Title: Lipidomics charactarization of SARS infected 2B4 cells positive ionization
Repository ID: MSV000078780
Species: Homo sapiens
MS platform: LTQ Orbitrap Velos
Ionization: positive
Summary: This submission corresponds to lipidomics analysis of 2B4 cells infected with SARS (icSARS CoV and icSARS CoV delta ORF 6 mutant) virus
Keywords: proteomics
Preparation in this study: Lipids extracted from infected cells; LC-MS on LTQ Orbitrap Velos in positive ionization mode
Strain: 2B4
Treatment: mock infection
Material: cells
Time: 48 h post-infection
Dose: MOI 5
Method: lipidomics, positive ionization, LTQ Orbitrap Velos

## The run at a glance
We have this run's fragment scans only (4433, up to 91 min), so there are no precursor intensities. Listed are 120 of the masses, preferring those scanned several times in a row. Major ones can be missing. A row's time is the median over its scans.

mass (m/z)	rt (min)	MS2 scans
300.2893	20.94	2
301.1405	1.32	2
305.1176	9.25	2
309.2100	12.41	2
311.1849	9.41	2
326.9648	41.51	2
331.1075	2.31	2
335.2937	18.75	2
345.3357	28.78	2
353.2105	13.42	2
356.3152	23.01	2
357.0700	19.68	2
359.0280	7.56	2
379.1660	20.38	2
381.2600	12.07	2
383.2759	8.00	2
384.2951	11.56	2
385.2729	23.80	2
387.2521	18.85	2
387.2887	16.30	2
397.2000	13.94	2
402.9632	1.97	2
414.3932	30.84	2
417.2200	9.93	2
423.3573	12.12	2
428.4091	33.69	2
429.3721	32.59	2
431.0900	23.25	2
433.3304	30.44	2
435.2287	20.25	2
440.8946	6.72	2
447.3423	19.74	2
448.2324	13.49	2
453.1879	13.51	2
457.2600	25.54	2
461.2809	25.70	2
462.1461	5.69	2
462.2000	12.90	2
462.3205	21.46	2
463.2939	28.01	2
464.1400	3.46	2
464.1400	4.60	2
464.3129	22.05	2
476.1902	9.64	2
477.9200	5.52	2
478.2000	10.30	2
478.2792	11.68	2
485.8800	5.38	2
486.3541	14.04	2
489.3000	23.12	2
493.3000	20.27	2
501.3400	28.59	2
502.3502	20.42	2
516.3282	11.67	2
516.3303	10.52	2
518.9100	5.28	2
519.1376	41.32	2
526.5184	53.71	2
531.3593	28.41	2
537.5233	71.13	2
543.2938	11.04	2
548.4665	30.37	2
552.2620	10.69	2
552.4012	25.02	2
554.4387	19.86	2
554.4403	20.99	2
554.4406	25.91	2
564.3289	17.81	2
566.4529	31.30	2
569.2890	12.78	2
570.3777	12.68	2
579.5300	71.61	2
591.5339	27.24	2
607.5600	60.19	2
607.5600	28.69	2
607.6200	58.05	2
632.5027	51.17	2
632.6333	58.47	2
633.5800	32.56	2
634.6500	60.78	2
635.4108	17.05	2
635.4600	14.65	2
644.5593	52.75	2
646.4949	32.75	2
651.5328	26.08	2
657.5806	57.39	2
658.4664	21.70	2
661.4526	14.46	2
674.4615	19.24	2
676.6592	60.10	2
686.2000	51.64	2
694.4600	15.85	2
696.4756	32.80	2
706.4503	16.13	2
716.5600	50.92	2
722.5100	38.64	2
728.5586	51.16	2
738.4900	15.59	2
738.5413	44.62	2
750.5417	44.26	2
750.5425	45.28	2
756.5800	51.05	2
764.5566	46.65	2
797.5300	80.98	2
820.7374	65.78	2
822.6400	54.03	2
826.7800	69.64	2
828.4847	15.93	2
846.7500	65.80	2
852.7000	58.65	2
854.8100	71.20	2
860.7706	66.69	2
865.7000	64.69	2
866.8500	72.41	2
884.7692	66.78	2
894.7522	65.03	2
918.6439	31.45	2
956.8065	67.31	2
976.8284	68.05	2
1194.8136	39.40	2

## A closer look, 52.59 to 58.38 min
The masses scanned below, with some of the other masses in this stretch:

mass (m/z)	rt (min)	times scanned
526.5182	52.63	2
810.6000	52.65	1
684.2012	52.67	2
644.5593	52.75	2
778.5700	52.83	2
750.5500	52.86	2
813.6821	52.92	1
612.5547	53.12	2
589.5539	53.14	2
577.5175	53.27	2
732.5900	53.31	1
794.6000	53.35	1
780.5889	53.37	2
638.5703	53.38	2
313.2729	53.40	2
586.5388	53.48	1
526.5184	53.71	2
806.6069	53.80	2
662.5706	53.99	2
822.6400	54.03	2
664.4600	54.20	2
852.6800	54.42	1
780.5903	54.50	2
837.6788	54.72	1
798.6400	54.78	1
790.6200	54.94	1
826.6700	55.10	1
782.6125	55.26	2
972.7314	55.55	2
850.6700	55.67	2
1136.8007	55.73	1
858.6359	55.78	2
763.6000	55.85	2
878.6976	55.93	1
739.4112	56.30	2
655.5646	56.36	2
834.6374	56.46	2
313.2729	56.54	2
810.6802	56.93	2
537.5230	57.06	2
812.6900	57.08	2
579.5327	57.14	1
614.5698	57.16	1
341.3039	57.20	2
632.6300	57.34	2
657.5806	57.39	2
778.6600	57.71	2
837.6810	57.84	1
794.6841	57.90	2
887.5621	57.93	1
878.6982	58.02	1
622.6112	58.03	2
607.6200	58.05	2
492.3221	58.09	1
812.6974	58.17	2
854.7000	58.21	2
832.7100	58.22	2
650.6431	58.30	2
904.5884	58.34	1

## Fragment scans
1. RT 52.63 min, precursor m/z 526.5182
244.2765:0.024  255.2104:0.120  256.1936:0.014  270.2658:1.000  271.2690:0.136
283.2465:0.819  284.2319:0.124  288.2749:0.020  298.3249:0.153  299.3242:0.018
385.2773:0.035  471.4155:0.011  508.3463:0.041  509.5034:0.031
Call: Ion formula C33H68NO3+; adduct and structure open. A better scan would help confirm this. Much of the strong signal is not assigned to this ion.

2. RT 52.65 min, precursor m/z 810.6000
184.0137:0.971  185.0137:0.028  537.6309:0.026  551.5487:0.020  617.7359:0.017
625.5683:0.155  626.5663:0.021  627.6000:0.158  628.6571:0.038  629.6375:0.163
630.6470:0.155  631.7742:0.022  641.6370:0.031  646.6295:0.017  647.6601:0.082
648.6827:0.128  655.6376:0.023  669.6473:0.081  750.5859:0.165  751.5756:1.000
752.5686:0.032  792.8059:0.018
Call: Best ion formula, uncertain: C46H85NO8P+.

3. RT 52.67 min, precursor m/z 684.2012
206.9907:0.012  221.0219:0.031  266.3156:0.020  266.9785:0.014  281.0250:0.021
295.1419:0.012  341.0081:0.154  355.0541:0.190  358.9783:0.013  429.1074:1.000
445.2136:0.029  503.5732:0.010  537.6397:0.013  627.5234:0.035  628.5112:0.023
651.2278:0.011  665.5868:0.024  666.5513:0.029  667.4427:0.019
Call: Likely siloxane background ion. A better scan would help confirm this. Estimated probability 0.93.

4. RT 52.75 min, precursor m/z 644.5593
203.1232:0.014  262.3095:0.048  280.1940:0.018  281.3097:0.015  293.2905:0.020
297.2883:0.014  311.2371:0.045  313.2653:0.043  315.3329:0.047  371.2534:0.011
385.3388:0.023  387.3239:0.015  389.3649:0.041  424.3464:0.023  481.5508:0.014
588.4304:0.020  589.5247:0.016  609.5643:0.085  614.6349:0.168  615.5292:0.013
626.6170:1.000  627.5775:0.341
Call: Best ion formula, uncertain: C41H74NO4+. A better scan would help confirm this. Much of the strong signal is not assigned to this ion.

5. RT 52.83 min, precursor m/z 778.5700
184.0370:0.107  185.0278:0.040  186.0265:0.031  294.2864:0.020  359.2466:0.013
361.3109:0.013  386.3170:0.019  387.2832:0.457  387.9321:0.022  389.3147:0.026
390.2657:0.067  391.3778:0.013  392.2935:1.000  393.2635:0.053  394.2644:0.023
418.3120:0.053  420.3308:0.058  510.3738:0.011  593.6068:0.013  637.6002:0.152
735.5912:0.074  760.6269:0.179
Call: Ion formula C45H81NO7P+; adduct and structure open. A better scan would help confirm this. Estimated probability 0.90.
Peak assignments:
- m/z 184.0370 C4H11NO5P+

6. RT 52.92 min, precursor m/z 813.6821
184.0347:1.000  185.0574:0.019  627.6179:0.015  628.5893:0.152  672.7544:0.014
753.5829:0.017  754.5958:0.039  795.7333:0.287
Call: Best ion formula, uncertain: C47H94N2O6P+. A better scan would help confirm this. Much of the strong signal is not assigned to this ion.

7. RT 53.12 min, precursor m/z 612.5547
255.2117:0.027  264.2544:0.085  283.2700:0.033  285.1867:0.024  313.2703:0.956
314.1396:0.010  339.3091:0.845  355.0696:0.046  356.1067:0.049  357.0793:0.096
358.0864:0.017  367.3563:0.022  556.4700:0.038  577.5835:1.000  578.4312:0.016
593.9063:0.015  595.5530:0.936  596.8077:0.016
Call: Ion formula C37H74NO5+; adduct and structure open.

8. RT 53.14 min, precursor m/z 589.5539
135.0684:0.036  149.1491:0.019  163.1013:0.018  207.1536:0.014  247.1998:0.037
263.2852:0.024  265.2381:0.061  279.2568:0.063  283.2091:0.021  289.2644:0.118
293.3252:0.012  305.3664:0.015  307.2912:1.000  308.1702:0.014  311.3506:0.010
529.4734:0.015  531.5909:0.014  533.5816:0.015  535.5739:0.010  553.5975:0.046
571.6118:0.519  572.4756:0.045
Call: Ion formula C39H73O3+; adduct and structure open. A better scan would help confirm this. Much of the strong signal is not assigned to this ion.

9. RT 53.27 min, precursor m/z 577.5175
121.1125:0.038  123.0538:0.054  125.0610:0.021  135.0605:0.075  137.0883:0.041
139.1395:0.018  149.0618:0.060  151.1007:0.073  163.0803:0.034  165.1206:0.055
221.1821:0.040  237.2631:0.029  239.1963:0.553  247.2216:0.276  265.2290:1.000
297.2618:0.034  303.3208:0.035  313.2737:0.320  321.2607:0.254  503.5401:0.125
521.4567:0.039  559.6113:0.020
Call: Best ion formula, uncertain: C37H69O4+. Much of the strong signal is not assigned to this ion.

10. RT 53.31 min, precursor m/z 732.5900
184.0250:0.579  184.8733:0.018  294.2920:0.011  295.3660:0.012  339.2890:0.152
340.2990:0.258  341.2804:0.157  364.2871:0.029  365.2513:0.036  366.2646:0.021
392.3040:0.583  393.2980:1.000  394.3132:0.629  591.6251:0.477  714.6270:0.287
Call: Ion formula C41H83NO7P+; adduct and structure open. A better scan would help confirm this.

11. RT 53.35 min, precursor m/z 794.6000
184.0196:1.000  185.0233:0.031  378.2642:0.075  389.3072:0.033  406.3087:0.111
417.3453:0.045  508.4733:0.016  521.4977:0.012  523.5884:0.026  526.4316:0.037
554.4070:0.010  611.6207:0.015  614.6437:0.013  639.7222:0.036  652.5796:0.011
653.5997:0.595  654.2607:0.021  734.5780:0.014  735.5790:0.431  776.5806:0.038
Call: Best ion formula, uncertain: C46H85NO7P+. A better scan would help confirm this. Much of the strong signal is not assigned to this ion.

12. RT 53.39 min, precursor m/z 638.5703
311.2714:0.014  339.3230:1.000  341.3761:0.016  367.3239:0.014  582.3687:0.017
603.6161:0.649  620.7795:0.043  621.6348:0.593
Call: Ion formula C39H76NO5+; adduct and structure open. A better scan would help confirm this. Much of the strong signal is not assigned to this ion.

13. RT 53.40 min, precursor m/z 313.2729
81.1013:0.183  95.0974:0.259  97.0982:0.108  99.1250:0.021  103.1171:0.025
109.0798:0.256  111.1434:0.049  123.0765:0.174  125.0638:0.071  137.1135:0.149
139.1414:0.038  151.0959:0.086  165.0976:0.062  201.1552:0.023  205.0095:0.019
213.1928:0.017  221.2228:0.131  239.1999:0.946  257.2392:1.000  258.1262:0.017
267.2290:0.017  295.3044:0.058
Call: Best ion formula, uncertain: C19H37O3+. Much of the strong signal is not assigned to this ion.

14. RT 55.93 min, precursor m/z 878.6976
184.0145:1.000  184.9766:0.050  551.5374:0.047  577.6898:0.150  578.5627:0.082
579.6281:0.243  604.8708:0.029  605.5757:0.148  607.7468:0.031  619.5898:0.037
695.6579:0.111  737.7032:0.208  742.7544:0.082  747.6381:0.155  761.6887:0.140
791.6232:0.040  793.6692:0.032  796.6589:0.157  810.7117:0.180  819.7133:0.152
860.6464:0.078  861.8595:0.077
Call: A weak lead: PC 44:3, C52H98NO8P, [M+H-H2O]+. Estimated probability 0.56.
Peak assignments:
- m/z 551.5374 C36H71O3+
- m/z 695.6579 C47H85NO2+•
- m/z 747.6381 C47H88O4P+
- m/z 796.6589 C47H91NO6P+ (loss of C5H6O)

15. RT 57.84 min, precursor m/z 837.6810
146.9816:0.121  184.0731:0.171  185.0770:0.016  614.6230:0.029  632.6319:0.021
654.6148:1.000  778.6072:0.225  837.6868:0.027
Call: Probably SM 42:1;O2, C47H95N2O6P, as [M+Na]+. Estimated probability 0.81.
Peak assignments:
- m/z 146.9816 C2H5NaO4P+
- m/z 654.6148 C42H81NNaO2+
- m/z 778.6072 C44H86NNaO6P+ (loss of C3H9N)
- m/z 837.6868 precursor

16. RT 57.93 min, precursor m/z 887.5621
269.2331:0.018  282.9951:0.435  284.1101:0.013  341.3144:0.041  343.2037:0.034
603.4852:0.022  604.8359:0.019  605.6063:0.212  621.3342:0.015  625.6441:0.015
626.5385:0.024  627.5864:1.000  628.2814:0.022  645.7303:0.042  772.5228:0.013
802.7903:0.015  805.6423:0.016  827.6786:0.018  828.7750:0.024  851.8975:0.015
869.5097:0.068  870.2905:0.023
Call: A weak lead: PI 38:4, C47H83O13P, [M+H]+. A better scan would help confirm this. Estimated probability 0.69.
Peak assignments:
- m/z 627.5864 C46H75+

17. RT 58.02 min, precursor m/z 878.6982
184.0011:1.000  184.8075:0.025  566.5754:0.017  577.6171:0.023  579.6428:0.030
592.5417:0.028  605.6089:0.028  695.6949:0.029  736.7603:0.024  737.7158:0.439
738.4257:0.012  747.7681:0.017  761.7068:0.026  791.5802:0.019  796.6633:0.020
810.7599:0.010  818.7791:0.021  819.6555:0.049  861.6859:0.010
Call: Best ion formula, uncertain: C52H97NO7P+. Estimated probability 0.51.
Peak assignments:
- m/z 184.0011 C3H7NO6P+
- m/z 737.7158 C51H93O2+

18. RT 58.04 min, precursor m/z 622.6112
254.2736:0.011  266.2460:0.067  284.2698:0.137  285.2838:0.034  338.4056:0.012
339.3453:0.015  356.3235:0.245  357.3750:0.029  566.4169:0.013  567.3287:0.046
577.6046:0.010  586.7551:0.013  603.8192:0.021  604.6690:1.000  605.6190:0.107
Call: Ion formula C40H80NO3+; adduct and structure open. A better scan would help confirm this.

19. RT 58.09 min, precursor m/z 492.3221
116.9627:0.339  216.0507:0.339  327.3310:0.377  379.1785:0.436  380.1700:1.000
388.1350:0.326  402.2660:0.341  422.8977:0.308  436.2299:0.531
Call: Best ion formula, uncertain: C28H47NO4P+. Another ion of the same compound would help confirm this.

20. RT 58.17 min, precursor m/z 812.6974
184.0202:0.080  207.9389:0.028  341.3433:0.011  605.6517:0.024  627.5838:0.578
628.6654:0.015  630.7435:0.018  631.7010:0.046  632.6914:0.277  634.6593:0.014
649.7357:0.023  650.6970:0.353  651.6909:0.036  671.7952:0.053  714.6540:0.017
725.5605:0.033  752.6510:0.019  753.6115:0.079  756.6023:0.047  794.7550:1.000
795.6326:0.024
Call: Best ion formula, uncertain: C48H94NO8+.

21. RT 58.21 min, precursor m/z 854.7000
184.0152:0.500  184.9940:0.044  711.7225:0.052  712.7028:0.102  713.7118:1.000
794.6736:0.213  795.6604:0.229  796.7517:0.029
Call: Best ion formula, uncertain: C50H97NO7P+. A better scan would help confirm this.

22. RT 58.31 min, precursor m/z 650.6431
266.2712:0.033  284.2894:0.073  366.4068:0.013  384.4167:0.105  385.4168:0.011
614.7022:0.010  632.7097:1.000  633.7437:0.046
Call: Ion formula C42H84NO3+; adduct and structure open. A better scan would help confirm this. Much of the strong signal is not assigned to this ion.

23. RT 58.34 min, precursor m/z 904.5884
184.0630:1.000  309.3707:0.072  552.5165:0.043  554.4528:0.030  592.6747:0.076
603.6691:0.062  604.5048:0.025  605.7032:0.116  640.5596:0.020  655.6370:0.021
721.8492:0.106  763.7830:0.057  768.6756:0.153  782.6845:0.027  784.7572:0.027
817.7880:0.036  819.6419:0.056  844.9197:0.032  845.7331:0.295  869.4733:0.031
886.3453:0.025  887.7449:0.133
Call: Best ion formula, uncertain: C47H87NO13P+. A better scan would help confirm this.

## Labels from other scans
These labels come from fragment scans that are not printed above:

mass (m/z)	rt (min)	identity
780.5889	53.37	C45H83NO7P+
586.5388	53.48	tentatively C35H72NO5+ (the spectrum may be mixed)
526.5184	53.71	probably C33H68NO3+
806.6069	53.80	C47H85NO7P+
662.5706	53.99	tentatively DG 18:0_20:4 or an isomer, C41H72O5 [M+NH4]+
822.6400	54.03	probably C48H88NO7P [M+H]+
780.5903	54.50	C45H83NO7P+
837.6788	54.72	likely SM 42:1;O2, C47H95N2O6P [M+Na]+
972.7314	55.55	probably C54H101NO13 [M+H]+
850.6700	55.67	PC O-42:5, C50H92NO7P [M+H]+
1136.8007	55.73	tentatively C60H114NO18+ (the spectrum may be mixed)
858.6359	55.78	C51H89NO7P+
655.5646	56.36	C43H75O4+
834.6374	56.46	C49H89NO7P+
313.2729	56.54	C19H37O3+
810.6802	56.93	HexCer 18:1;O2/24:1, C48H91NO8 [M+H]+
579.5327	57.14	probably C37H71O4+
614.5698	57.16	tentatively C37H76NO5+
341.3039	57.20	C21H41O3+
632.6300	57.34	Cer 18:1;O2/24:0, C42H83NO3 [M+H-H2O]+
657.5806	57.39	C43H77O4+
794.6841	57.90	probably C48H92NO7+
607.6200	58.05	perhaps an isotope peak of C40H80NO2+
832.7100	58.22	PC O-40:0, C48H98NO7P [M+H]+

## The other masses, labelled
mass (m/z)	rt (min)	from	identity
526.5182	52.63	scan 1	probably C33H68NO3+ (the spectrum may be mixed)
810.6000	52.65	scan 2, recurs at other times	tentatively C46H85NO8P+ (perhaps background, or a peak's tail)
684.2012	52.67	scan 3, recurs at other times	probably a siloxane background ion (perhaps background, or a peak's tail)
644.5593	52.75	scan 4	tentatively C41H74NO4+ (the spectrum may be mixed)
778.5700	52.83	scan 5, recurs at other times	probably C45H81NO7P+ (perhaps background, or a peak's tail)
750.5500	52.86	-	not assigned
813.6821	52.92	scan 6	tentatively C47H94N2O6P+ (the spectrum may be mixed)
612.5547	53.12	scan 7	probably C37H74NO5+
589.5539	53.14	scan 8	probably C39H73O3+ (the spectrum may be mixed)
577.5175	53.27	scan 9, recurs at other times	tentatively C37H69O4+ (the spectrum may be mixed) (perhaps background, or a peak's tail)
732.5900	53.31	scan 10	probably C41H83NO7P+
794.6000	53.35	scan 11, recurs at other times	tentatively C46H85NO7P+ (the spectrum may be mixed) (perhaps background, or a peak's tail)
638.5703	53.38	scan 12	probably C39H76NO5+ (the spectrum may be mixed)
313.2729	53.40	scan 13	tentatively C19H37O3+ (the spectrum may be mixed)
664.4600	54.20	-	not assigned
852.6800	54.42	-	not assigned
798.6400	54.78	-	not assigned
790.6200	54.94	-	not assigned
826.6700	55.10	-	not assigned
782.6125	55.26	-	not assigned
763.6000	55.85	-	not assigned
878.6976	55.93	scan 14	tentatively PC 44:3, C52H98NO8P [M+H-H2O]+
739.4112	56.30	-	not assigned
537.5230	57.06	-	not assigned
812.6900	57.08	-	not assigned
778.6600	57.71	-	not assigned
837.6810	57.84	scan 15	likely SM 42:1;O2, C47H95N2O6P [M+Na]+
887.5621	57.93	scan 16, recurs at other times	tentatively PI 38:4, C47H83O13P [M+H]+ (perhaps background, or a peak's tail)
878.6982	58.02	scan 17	tentatively C52H97NO7P+
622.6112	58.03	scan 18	probably C40H80NO3+
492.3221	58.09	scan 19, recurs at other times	tentatively C28H47NO4P+ (perhaps background, or a peak's tail)
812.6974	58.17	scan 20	tentatively C48H94NO8+
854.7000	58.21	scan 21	tentatively C50H97NO7P+
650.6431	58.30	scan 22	probably C42H84NO3+ (the spectrum may be mixed)
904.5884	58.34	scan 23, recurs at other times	tentatively C47H87NO13P+ (perhaps background, or a peak's tail)